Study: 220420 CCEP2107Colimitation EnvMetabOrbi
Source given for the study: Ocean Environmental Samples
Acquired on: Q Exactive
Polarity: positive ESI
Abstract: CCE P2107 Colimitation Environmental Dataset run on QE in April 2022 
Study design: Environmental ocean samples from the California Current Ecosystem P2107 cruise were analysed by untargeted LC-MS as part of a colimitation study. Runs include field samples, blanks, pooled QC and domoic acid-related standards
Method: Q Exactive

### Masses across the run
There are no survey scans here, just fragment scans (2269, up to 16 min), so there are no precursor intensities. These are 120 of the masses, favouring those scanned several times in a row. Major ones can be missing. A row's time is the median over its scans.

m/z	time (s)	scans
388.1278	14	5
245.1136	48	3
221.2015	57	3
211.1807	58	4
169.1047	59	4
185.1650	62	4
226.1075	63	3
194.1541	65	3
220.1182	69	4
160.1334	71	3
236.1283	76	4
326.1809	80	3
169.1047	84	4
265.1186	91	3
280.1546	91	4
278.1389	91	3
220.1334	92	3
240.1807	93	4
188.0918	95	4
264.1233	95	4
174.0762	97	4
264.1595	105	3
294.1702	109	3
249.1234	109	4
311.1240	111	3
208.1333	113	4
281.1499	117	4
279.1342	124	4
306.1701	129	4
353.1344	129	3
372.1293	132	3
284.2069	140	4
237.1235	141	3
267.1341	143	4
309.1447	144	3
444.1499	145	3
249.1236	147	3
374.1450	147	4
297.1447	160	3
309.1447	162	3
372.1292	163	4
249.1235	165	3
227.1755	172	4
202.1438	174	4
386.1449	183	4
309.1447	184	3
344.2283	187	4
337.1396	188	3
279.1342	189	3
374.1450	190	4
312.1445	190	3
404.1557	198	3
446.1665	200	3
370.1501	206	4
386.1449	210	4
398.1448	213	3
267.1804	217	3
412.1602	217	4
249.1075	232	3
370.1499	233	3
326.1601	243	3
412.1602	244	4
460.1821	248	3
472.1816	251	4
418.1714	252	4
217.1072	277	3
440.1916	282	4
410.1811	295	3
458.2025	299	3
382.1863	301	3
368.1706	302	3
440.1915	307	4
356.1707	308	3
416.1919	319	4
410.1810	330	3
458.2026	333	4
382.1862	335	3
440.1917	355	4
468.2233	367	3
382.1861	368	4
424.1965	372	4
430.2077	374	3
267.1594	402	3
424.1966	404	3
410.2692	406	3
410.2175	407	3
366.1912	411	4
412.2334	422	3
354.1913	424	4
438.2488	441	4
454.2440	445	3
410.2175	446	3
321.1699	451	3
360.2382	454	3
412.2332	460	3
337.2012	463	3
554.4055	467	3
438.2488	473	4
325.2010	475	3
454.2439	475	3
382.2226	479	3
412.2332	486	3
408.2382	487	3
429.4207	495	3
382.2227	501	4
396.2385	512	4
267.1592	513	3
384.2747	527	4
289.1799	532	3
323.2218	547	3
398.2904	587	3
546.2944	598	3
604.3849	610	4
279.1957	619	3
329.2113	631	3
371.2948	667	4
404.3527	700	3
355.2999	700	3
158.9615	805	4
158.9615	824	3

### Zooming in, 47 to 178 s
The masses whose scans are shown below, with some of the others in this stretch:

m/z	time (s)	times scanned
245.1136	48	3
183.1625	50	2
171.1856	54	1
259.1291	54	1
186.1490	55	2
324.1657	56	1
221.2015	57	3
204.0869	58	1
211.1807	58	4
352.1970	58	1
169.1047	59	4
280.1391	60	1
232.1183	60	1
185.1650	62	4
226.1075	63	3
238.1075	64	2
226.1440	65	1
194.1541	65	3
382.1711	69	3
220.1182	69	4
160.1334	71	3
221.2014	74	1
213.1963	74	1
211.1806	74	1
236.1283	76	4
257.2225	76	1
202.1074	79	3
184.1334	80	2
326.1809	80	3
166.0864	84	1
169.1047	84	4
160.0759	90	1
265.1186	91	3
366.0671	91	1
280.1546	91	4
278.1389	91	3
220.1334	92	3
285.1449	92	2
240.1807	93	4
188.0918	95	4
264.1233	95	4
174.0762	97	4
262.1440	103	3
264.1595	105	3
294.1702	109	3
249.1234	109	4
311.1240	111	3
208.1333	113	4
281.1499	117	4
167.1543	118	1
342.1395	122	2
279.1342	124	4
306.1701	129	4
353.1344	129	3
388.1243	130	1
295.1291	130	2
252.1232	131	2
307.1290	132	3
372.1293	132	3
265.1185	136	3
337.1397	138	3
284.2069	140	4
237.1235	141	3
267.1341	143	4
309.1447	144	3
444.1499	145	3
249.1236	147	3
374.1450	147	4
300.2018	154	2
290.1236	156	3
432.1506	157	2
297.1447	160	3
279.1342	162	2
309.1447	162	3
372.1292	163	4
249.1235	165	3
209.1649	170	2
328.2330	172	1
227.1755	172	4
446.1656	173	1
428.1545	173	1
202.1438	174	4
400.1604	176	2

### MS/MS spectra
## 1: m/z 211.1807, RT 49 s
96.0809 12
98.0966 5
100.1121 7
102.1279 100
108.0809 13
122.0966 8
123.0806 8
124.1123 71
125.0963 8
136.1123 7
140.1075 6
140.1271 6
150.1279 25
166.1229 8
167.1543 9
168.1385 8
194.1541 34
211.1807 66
Tentative composition C12H23N2O+. (p = 0.82).
Peaks: 96.0809 C6H10N+ | 98.0966 C6H12N+ | 100.1121 C6H14N+ | 102.1279 C6H16N+ | 108.0809 C7H10N+ | 122.0966 C8H12N+ (C4H11NO lost) | 123.0806 C8H11O+ (C4H12N2 lost) | 124.1123 C8H14N+ (C4H9NO lost) | 125.0963 C8H13O+ (C4H10N2 lost) | 136.1123 C9H14N+ (C3H9NO lost) | 140.1075 C8H14NO+ (C4H9N lost) | 150.1279 C10H16N+ (C2H7NO lost) | 166.1229 C10H16NO+ (C2H7N lost) | 167.1543 C10H19N2+ (C2H4O lost) | 168.1385 C10H18NO+ (C2H5N lost) | 194.1541 C12H20NO+ (NH3 lost) | 211.1807 C12H23N2O+ (precursor)

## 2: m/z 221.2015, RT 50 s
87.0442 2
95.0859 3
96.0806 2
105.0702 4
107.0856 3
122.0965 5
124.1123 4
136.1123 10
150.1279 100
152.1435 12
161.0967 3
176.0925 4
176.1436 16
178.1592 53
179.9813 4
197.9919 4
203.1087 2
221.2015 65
Composition C14H25N2+; not identified further. (p = 0.99).
Peaks: 122.0965 C8H12N+ (C6H13N lost) | 124.1123 C8H14N+ (C6H11N lost) | 136.1123 C9H14N+ (C5H11N lost) | 150.1279 C10H16N+ (C4H9N lost) | 152.1435 C10H18N+ (C4H7N lost) | 176.1436 C12H18N+ (C2H7N lost) | 178.1592 C12H20N+ (C2H5N lost) | 221.2015 C14H25N2+ (precursor)

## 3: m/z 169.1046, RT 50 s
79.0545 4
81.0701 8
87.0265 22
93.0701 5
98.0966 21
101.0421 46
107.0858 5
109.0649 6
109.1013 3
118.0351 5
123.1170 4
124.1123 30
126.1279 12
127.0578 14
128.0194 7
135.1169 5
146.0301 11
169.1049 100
Composition C10H17S+; not identified further. (p = 0.99).
Peaks: 79.0545 C6H7+ (C4H10S lost) | 81.0701 C6H9+ (C4H8S lost) | 87.0265 C4H7S+ (C6H10 lost) | 93.0701 C7H9+ (C3H8S lost) | 101.0421 C5H9S+ (C5H8 lost) | 107.0858 C8H11+ (C2H6S lost) | 109.1013 C8H13+ (C2H4S lost) | 123.1170 C9H15+ (CH2S lost) | 127.0578 C7H11S+ (C3H6 lost) | 135.1169 C10H15+ (H2S lost) | 169.1049 C10H17S+ (precursor)

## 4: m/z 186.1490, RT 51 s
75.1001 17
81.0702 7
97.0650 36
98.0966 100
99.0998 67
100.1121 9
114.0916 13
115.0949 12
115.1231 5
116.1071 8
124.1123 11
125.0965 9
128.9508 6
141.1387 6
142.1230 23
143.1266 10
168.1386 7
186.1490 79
Ion C10H20NO2+, likely [M+H]+ of C10H19NO2; structure open. (p = 0.85).
Peaks: 81.0702 C6H9+ | 97.0650 C6H9O+ (C4H11NO lost) | 98.0966 C6H12N+ (C4H8O2 lost) | 100.1121 C6H14N+ (C4H6O2 lost) | 114.0916 C6H12NO+ (C4H8O lost) | 116.1071 C6H14NO+ (C4H6O lost) | 124.1123 C8H14N+ (C2H6O2 lost) | 125.0965 C8H13O+ (C2H7NO lost) | 142.1230 C8H16NO+ (C2H4O lost) | 168.1386 C10H18NO+ (H2O lost) | 186.1490 C10H20NO2+ (precursor)

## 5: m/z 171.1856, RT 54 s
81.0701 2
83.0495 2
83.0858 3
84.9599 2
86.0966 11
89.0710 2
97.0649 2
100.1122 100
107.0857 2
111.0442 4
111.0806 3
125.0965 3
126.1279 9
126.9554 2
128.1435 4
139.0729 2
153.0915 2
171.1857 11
Ion C10H23N2+, likely [M+H]+ of C10H22N2; structure open. (p = 0.83).
Peaks: 86.0966 C5H12N+ (C5H11N lost) | 100.1122 C6H14N+ (C4H9N lost) | 126.1279 C8H16N+ (C2H7N lost) | 171.1857 C10H23N2+ (precursor)

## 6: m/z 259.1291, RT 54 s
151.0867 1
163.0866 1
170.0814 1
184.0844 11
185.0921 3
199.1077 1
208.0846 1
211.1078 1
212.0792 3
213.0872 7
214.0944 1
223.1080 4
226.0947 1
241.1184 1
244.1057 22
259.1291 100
Ion C11H19N2O5+, likely [M+H]+ of C11H18N2O5; structure open. (p = 1.00).
Ranked candidates for C11H18N2O5 [M+H]+: aplysiapalythine C, CN=C1CC(O)(CO)CC(NCC(=O)O)=C1OC, p=29% | COC1=C(NC=C(O)CO)CC(O)(CO)CC1=N (in silico), p=6% | not listed, p=65%
Peaks: 151.0867 C8H11N2O+ | 163.0866 C9H11N2O+ | 170.0814 C8H12NO3+ (C3H7NO2 lost) | 184.0844 C8H12N2O3+• | 185.0921 C8H13N2O3+ (C3H6O2 lost) | 199.1077 C9H15N2O3+ (C2H4O2 lost) | 211.1078 C10H15N2O3+ (CH4O2 lost) | 212.0792 C9H12N2O4+• | 213.0872 C9H13N2O4+ (C2H6O lost) | 223.1080 C11H15N2O3+ (2 H2O lost) | 241.1184 C11H17N2O4+ (H2O lost) | 244.1057 C10H16N2O5+• | 259.1291 C11H19N2O5+ (precursor)

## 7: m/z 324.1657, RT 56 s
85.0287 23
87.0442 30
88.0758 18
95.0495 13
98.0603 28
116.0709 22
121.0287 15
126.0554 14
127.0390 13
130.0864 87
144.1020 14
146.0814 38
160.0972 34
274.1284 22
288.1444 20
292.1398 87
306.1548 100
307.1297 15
Composition C13H26NO8+; not identified further. (p = 1.00).
Peaks: 85.0287 C4H5O2+ | 87.0442 C4H7O2+ | 88.0758 C4H10NO+ | 95.0495 C6H7O+ | 98.0603 C5H8NO+ | 116.0709 C5H10NO2+ | 121.0287 C7H5O2+ | 126.0554 C6H8NO2+ | 127.0390 C6H7O3+ | 130.0864 C6H12NO2+ | 144.1020 C7H14NO2+ | 146.0814 C6H12NO3+ | 160.0972 C7H14NO3+ | 274.1284 C12H20NO6+ | 288.1444 C13H22NO6+ (2 H2O lost) | 292.1398 C12H22NO7+ (CH4O lost) | 306.1548 C13H24NO7+ (H2O lost)

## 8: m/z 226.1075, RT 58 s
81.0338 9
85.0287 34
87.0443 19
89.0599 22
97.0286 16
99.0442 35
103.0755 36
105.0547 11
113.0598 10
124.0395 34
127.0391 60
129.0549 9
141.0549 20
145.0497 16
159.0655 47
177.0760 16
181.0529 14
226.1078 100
Level 4: C11H15NO4 | [M+H]+.
Peaks: 81.0338 C5H5O+ | 85.0287 C4H5O2+ | 87.0443 C4H7O2+ | 89.0599 C4H9O2+ | 97.0286 C5H5O2+ | 99.0442 C5H7O2+ | 103.0755 C5H11O2+ | 105.0547 C4H9O3+ | 113.0598 C6H9O2+ | 124.0395 C6H6NO2+ | 127.0391 C6H7O3+ (C5H9NO lost) | 129.0549 C6H9O3+ (C5H7NO lost) | 141.0549 C7H9O3+ (C4H7NO lost) | 145.0497 C6H9O4+ (C5H7N lost) | 159.0655 C7H11O4+ (C4H5N lost) | 226.1078 C11H16NO4+ (precursor)

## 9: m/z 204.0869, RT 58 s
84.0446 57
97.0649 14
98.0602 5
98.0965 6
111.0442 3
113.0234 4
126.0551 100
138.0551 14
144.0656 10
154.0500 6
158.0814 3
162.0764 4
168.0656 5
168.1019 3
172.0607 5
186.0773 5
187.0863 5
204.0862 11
Composition C8H14NO5+; not identified further. (p = 1.00).
Peaks: 84.0446 C4H6NO+ | 97.0649 C6H9O+ | 98.0602 C5H8NO+ | 98.0965 C6H12N+ | 126.0551 C6H8NO2+ (C2H6O3 lost) | 138.0551 C7H8NO2+ | 144.0656 C6H10NO3+ (C2H4O2 lost) | 154.0500 C7H8NO3+ | 162.0764 C6H12NO4+ (C2H2O lost) | 168.0656 C8H10NO3+ (2 H2O lost) | 172.0607 C7H10NO4+ (CH4O lost) | 186.0773 C8H12NO4+ (H2O lost) | 204.0862 C8H14NO5+ (precursor)

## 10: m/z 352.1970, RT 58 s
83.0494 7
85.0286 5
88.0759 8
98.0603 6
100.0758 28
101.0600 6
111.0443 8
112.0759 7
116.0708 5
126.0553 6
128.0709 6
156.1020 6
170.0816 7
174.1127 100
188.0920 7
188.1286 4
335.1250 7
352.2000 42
Composition C15H30NO8+; not identified further. (p = 1.00). Class: Organooxygen compounds.
Peaks: 83.0494 C5H7O+ | 85.0286 C4H5O2+ | 88.0759 C4H10NO+ | 98.0603 C5H8NO+ | 100.0758 C5H10NO+ | 101.0600 C5H9O2+ | 111.0443 C6H7O2+ | 112.0759 C6H10NO+ | 116.0708 C5H10NO2+ | 126.0553 C6H8NO2+ | 128.0709 C6H10NO2+ | 156.1020 C8H14NO2+ | 170.0816 C8H12NO3+ | 174.1127 C8H16NO3+ | 188.0920 C8H14NO4+ | 188.1286 C9H18NO3+ | 352.2000 C15H30NO8+ (precursor)

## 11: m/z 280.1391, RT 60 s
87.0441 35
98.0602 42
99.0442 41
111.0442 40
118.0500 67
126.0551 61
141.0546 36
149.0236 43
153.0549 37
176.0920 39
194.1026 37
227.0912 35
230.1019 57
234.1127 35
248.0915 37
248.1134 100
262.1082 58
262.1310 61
Ion C11H22NO7+, likely [M+H]+ of C11H21NO7; structure open. (p = 0.84).
Peaks: 87.0441 C4H7O2+ | 98.0602 C5H8NO+ | 99.0442 C5H7O2+ | 111.0442 C6H7O2+ | 118.0500 C4H8NO3+ | 126.0551 C6H8NO2+ | 141.0546 C7H9O3+ | 149.0236 C8H5O3+ | 153.0549 C8H9O3+ | 176.0920 C7H14NO4+ | 194.1026 C7H16NO5+ (C4H6O2 lost) | 227.0912 C11H15O5+ (2 H2O + NH3 lost) | 230.1019 C10H16NO5+ | 248.1134 C10H18NO6+ (CH4O lost)

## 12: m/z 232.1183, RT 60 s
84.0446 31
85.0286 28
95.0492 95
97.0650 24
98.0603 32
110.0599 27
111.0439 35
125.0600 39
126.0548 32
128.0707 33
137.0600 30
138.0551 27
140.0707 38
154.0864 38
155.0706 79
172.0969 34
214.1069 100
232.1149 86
Composition C10H18NO5+; not identified further. (p = 1.00).
Peaks: 84.0446 C4H6NO+ | 85.0286 C4H5O2+ | 95.0492 C6H7O+ | 97.0650 C6H9O+ | 98.0603 C5H8NO+ | 110.0599 C6H8NO+ | 111.0439 C6H7O2+ | 125.0600 C7H9O2+ | 126.0548 C6H8NO2+ | 128.0707 C6H10NO2+ | 137.0600 C8H9O2+ | 138.0551 C7H8NO2+ | 140.0707 C7H10NO2+ (C3H8O3 lost) | 154.0864 C8H12NO2+ (C2H6O3 lost) | 155.0706 C8H11O3+ (C2H7NO2 lost) | 172.0969 C8H14NO3+ (C2H4O2 lost) | 214.1069 C10H16NO4+ (H2O lost)

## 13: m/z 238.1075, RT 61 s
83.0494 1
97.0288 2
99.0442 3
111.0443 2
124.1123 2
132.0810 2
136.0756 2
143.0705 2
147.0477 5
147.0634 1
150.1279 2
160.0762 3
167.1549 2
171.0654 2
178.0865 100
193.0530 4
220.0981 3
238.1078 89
Ion C12H16NO4+, likely [M+H]+ of C12H15NO4; structure open. (p = 0.90).
Peaks: 178.0865 C10H12NO2+ (C2H4O2 lost) | 238.1078 C12H16NO4+ (precursor)

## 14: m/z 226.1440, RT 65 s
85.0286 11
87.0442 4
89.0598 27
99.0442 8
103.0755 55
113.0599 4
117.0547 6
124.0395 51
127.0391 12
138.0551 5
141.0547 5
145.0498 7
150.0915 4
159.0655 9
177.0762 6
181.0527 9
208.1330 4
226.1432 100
Ion C12H20NO3+; neutral C12H19NO3, RDBE 4; structure open.
Peaks: 85.0286 C4H5O2+ | 87.0442 C4H7O2+ | 99.0442 C5H7O2+ | 103.0755 C5H11O2+ | 113.0599 C6H9O2+ | 117.0547 C5H9O3+ | 124.0395 C6H6NO2+ | 127.0391 C6H7O3+ (C6H13N lost) | 138.0551 C7H8NO2+ (C5H12O lost) | 141.0547 C7H9O3+ (C5H11N lost) | 150.0915 C9H12NO+ (C3H8O2 lost) | 208.1330 C12H18NO2+ (H2O lost) | 226.1432 C12H20NO3+ (precursor)

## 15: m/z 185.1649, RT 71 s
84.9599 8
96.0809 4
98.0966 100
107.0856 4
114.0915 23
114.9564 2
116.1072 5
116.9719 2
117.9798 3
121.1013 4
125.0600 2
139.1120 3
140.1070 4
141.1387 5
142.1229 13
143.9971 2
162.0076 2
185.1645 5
Composition C10H21N2O+; not identified further. (p = 1.00).
Peaks: 96.0809 C6H10N+ (C4H11NO lost) | 98.0966 C6H12N+ (C4H9NO lost) | 114.0915 C6H12NO+ (C4H9N lost) | 116.1072 C6H14NO+ (C4H7N lost) | 141.1387 C8H17N2+ (C2H4O lost) | 142.1229 C8H16NO+ (C2H5N lost) | 185.1645 C10H21N2O+ (precursor)

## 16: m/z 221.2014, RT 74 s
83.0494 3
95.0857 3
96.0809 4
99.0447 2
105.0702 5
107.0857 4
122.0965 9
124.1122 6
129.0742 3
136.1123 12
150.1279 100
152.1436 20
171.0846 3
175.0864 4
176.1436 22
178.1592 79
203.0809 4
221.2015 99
Composition C14H25N2+; not identified further. (p = 0.99).
Peaks: 96.0809 C6H10N+ | 105.0702 C8H9+ | 122.0965 C8H12N+ (C6H13N lost) | 124.1122 C8H14N+ (C6H11N lost) | 136.1123 C9H14N+ (C5H11N lost) | 150.1279 C10H16N+ (C4H9N lost) | 152.1436 C10H18N+ (C4H7N lost) | 176.1436 C12H18N+ (C2H7N lost) | 178.1592 C12H20N+ (C2H5N lost) | 221.2015 C14H25N2+ (precursor)

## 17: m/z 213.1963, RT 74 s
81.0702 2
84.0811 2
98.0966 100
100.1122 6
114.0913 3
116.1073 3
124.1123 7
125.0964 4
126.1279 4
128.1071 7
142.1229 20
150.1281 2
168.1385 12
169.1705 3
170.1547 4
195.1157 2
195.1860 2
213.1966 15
Ion C12H25N2O+, likely [M+H]+ of C12H24N2O; structure open. (p = 0.82).
Peaks: 98.0966 C6H12N+ | 100.1122 C6H14N+ | 124.1123 C8H14N+ (C4H11NO lost) | 126.1279 C8H16N+ (C4H9NO lost) | 128.1071 C7H14NO+ (C5H11N lost) | 142.1229 C8H16NO+ (C4H9N lost) | 168.1385 C10H18NO+ (C2H7N lost) | 170.1547 C10H20NO+ (C2H5N lost) | 213.1966 C12H25N2O+ (precursor)

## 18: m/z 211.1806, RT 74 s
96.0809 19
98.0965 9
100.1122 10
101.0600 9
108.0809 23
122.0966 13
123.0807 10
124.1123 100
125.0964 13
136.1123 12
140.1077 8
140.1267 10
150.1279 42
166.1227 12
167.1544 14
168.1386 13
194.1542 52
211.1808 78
Tentative composition C12H23N2O+. (p = 0.82).
Peaks: 96.0809 C6H10N+ | 98.0965 C6H12N+ | 100.1122 C6H14N+ | 108.0809 C7H10N+ | 122.0966 C8H12N+ (C4H11NO lost) | 123.0807 C8H11O+ (C4H12N2 lost) | 124.1123 C8H14N+ (C4H9NO lost) | 125.0964 C8H13O+ (C4H10N2 lost) | 136.1123 C9H14N+ (C3H9NO lost) | 140.1077 C8H14NO+ (C4H9N lost) | 150.1279 C10H16N+ (C2H7NO lost) | 166.1227 C10H16NO+ (C2H7N lost) | 167.1544 C10H19N2+ (C2H4O lost) | 168.1386 C10H18NO+ (C2H5N lost) | 194.1542 C12H20NO+ (NH3 lost) | 211.1808 C12H23N2O+ (precursor)

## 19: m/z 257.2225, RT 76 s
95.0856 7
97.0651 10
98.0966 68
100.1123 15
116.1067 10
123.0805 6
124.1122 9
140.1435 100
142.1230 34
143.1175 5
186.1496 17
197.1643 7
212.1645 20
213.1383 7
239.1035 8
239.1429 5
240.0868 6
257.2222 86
Ion C14H29N2O2+, likely [M+H]+ of C14H28N2O2; structure open. (p = 0.72).
Peaks: 95.0856 C7H11+ | 97.0651 C6H9O+ | 98.0966 C6H12N+ | 100.1123 C6H14N+ | 116.1067 C6H14NO+ | 123.0805 C8H11O+ | 124.1122 C8H14N+ | 140.1435 C9H18N+ | 142.1230 C8H16NO+ | 143.1175 C7H15N2O+ | 186.1496 C10H20NO2+ (C4H9N lost) | 197.1643 C11H21N2O+ (C3H8O lost) | 212.1645 C12H22NO2+ (C2H7N lost) | 257.2222 C14H29N2O2+ (precursor)

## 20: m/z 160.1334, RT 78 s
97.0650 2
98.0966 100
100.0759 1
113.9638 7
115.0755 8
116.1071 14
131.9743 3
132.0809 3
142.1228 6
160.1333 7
Composition C8H18NO2+; not identified further. (p = 1.00).
Peaks: 98.0966 C6H12N+ (C2H6O2 lost) | 115.0755 C6H11O2+ (C2H7N lost) | 116.1071 C6H14NO+ (C2H4O lost) | 142.1228 C8H16NO+ (H2O lost) | 160.1333 C8H18NO2+ (precursor)

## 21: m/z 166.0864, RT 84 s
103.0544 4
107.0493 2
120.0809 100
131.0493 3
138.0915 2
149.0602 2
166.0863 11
C9H11NO2, seen as [M+H]+. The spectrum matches Phenylalanine, NC(Cc1ccccc1)C(=O)O (MSI level 2). (Carboxylic acids and derivatives).
Peaks: 103.0544 C8H7+ (CH5NO2 lost) | 107.0493 C7H7O+ (C2H5NO lost) | 120.0809 C8H10N+ (CH2O2 lost) | 131.0493 C9H7O+ (H2O + NH3 lost) | 149.0602 C9H9O2+ (NH3 lost) | 166.0863 C9H12NO2+ (precursor)

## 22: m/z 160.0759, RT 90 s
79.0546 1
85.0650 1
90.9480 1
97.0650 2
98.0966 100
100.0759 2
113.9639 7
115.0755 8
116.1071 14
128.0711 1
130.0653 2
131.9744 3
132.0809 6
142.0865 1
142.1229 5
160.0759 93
Tentative composition C10H10NO+. Much of the strong signal is not assigned to this ion.

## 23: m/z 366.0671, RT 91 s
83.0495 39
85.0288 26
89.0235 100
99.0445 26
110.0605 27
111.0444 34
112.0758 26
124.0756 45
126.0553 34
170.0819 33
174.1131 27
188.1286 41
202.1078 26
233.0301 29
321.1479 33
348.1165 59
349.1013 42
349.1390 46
Small ions: 126.0553 C6H8NO2+, 124.0756 C7H10NO+, 112.0758 C6H10NO+, 111.0444 C6H7O2+, 110.0605 C6H8NO+, 99.0445 C5H7O2+, 89.0235 C3H5O3+, 85.0288 C4H5O2+, 83.0495 C5H7O+. No formula scored well. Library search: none.

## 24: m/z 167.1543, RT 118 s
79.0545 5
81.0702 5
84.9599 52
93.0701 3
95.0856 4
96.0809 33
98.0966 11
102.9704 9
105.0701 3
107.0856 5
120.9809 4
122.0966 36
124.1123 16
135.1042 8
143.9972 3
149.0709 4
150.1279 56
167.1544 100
Composition C10H19N2+; not identified further. (p = 1.00).
Peaks: 79.0545 C6H7+ (C4H12N2 lost) | 81.0702 C6H9+ (C4H10N2 lost) | 93.0701 C7H9+ (C3H10N2 lost) | 95.0856 C7H11+ (C3H8N2 lost) | 96.0809 C6H10N+ (C4H9N lost) | 98.0966 C6H12N+ (C4H7N lost) | 107.0856 C8H11+ (C2H8N2 lost) | 122.0966 C8H12N+ (C2H7N lost) | 124.1123 C8H14N+ (C2H5N lost) | 135.1042 C9H13N+• | 150.1279 C10H16N+ (NH3 lost) | 167.1544 C10H19N2+ (precursor)

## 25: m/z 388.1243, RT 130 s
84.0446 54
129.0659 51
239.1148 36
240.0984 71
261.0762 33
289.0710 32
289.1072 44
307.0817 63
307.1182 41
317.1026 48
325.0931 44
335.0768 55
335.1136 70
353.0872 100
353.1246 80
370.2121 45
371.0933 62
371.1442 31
Composition C16H22NO10+; not identified further. (p = 0.98).
Peaks: 239.1148 C12H17NO4+• | 261.0762 C14H13O5+ | 289.0710 C15H13O6+ | 307.0817 C15H15O7+ | 325.0931 C15H17O8+ (CH5NO2 lost) | 335.0768 C16H15O8+ (2 H2O + NH3 lost) | 353.0872 C16H17O9+ (H2O + NH3 lost)

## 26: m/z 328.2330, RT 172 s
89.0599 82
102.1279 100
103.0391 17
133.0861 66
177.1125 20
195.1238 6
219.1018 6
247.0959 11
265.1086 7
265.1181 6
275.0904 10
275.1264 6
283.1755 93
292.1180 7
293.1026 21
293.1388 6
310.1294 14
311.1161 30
Composition C14H34NO7+; not identified further. (p = 0.99). Class: Organooxygen compounds.
Peaks: 89.0599 C4H9O2+ | 103.0391 C4H7O3+ | 133.0861 C6H13O3+ | 177.1125 C8H17O4+ | 195.1238 C8H19O5+ | 283.1755 C12H27O7+ (C2H7N lost)

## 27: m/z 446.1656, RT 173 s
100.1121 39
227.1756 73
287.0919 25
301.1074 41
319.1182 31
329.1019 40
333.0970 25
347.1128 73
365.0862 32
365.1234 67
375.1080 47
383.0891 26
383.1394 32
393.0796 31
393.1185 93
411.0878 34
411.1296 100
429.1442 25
Composition C19H28NO11+; not identified further. (p = 0.99).
Peaks: 287.0919 C16H15O5+ | 301.1074 C17H17O5+ | 319.1182 C17H19O6+ | 329.1019 C18H17O6+ | 333.0970 C17H17O7+ | 347.1128 C18H19O7+ | 365.0862 C17H17O9+ | 365.1234 C18H21O8+ | 375.1080 C19H19O8+ | 393.1185 C19H21O9+ (2 H2O + NH3 lost) | 411.1296 C19H23O10+ (H2O + NH3 lost)

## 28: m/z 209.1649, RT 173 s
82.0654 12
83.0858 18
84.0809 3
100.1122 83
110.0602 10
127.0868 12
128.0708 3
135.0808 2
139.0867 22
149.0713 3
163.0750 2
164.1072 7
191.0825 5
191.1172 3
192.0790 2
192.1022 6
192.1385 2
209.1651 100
Composition C12H21N2O+; not identified further. (p = 1.00).
Peaks: 82.0654 C5H8N+ | 83.0858 C6H11+ | 100.1122 C6H14N+ | 110.0602 C6H8NO+ (C6H13N lost) | 127.0868 C6H11N2O+ (C6H10 lost) | 139.0867 C7H11N2O+ (C5H10 lost) | 164.1072 C10H14NO+ (C2H7N lost) | 209.1651 C12H21N2O+ (precursor)

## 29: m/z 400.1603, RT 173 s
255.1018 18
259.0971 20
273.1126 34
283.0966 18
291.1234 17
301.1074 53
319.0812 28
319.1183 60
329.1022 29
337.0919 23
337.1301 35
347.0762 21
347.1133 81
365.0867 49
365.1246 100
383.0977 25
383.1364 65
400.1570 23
Ion C18H26NO9+, likely [M+NH4]+ of C18H22O9; structure open. (p = 0.99).
Peaks: 255.1018 C16H15O3+ | 259.0971 C15H15O4+ | 273.1126 C16H17O4+ | 283.0966 C17H15O4+ | 291.1234 C16H19O5+ | 301.1074 C17H17O5+ | 319.0812 C16H15O7+ | 319.1183 C17H19O6+ | 329.1022 C18H17O6+ | 337.0919 C16H17O8+ | 347.1133 C18H19O7+ (2 H2O + NH3 lost) | 365.1246 C18H21O8+ (H2O + NH3 lost) | 400.1570 C18H26NO9+ (precursor)

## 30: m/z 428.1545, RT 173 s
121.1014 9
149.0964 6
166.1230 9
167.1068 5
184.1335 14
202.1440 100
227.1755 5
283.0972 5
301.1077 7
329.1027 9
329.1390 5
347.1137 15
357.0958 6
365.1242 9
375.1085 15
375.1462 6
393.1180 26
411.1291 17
Composition C19H26NO10+; not identified further. (p = 0.97).
Peaks: 121.1014 C9H13+ | 149.0964 C10H13O+ | 166.1230 C10H16NO+ | 167.1068 C10H15O2+ | 184.1335 C10H18NO2+ | 202.1440 C10H20NO3+ | 283.0972 C17H15O4+ | 301.1077 C17H17O5+ | 329.1027 C18H17O6+ | 347.1137 C18H19O7+ | 365.1242 C18H21O8+ (CH5NO2 lost) | 375.1085 C19H19O8+ (2 H2O + NH3 lost) | 393.1180 C19H21O9+ (H2O + NH3 lost) | 411.1291 C19H23O10+ (NH3 lost)

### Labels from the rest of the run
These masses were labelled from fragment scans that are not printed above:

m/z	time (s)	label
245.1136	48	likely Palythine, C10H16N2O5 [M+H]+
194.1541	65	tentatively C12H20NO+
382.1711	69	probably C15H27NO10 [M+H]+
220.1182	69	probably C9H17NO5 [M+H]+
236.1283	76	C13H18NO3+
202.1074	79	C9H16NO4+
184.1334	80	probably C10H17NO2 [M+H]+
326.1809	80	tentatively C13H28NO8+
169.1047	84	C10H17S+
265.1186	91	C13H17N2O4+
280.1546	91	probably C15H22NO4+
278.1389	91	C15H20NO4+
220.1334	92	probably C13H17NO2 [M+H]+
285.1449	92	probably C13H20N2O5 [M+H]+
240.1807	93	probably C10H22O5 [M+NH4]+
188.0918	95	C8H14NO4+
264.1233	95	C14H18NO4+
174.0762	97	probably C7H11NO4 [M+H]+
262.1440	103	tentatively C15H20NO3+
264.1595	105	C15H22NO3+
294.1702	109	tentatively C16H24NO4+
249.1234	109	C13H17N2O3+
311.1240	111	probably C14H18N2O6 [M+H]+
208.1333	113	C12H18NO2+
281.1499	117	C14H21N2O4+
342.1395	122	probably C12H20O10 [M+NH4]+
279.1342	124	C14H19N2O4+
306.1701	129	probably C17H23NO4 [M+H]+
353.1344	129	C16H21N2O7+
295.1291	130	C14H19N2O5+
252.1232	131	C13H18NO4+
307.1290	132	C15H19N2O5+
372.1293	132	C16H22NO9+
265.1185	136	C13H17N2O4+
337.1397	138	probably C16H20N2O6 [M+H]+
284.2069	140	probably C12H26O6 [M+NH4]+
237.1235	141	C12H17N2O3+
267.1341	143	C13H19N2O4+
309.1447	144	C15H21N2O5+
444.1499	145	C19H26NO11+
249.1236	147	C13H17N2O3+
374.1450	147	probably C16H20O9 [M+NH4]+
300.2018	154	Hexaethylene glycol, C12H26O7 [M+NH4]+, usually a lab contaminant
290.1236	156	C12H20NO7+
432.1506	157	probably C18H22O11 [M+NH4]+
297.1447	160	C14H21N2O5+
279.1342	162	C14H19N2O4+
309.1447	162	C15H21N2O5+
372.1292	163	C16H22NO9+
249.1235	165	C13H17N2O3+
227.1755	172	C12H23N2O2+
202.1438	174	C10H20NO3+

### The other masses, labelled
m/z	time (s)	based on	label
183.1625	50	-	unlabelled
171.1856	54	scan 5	probably C10H22N2 [M+H]+
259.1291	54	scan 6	probably C11H18N2O5 [M+H]+
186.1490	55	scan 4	probably C10H19NO2 [M+H]+
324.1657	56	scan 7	C13H26NO8+
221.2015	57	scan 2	C14H25N2+
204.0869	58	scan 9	C8H14NO5+
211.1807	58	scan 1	tentatively C12H23N2O+
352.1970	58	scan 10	C15H30NO8+
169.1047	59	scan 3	C10H17S+
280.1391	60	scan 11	probably C11H21NO7 [M+H]+
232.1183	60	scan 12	C10H18NO5+
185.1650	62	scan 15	C10H21N2O+
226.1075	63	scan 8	probably C11H15NO4 [M+H]+
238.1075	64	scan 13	probably C12H15NO4 [M+H]+
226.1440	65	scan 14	C12H20NO3+
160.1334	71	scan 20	C8H18NO2+
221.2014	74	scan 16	C14H25N2+
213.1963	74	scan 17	probably C12H24N2O [M+H]+
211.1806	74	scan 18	tentatively C12H23N2O+
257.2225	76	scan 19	probably C14H28N2O2 [M+H]+
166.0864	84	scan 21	putatively Phenylalanine, C9H11NO2 [M+H]+
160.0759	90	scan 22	tentatively C10H10NO+ (the spectrum may be mixed)
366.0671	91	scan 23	unlabelled
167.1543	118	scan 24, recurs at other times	C10H19N2+ (perhaps background, or a peak's tail)
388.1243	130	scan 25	C16H22NO10+
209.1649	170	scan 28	C12H21N2O+
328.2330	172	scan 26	C14H34NO7+
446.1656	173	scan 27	C19H28NO11+
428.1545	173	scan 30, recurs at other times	C19H26NO10+ (perhaps background, or a peak's tail)
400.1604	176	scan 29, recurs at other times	probably C18H22O9 [M+NH4]+ (perhaps background, or a peak's tail)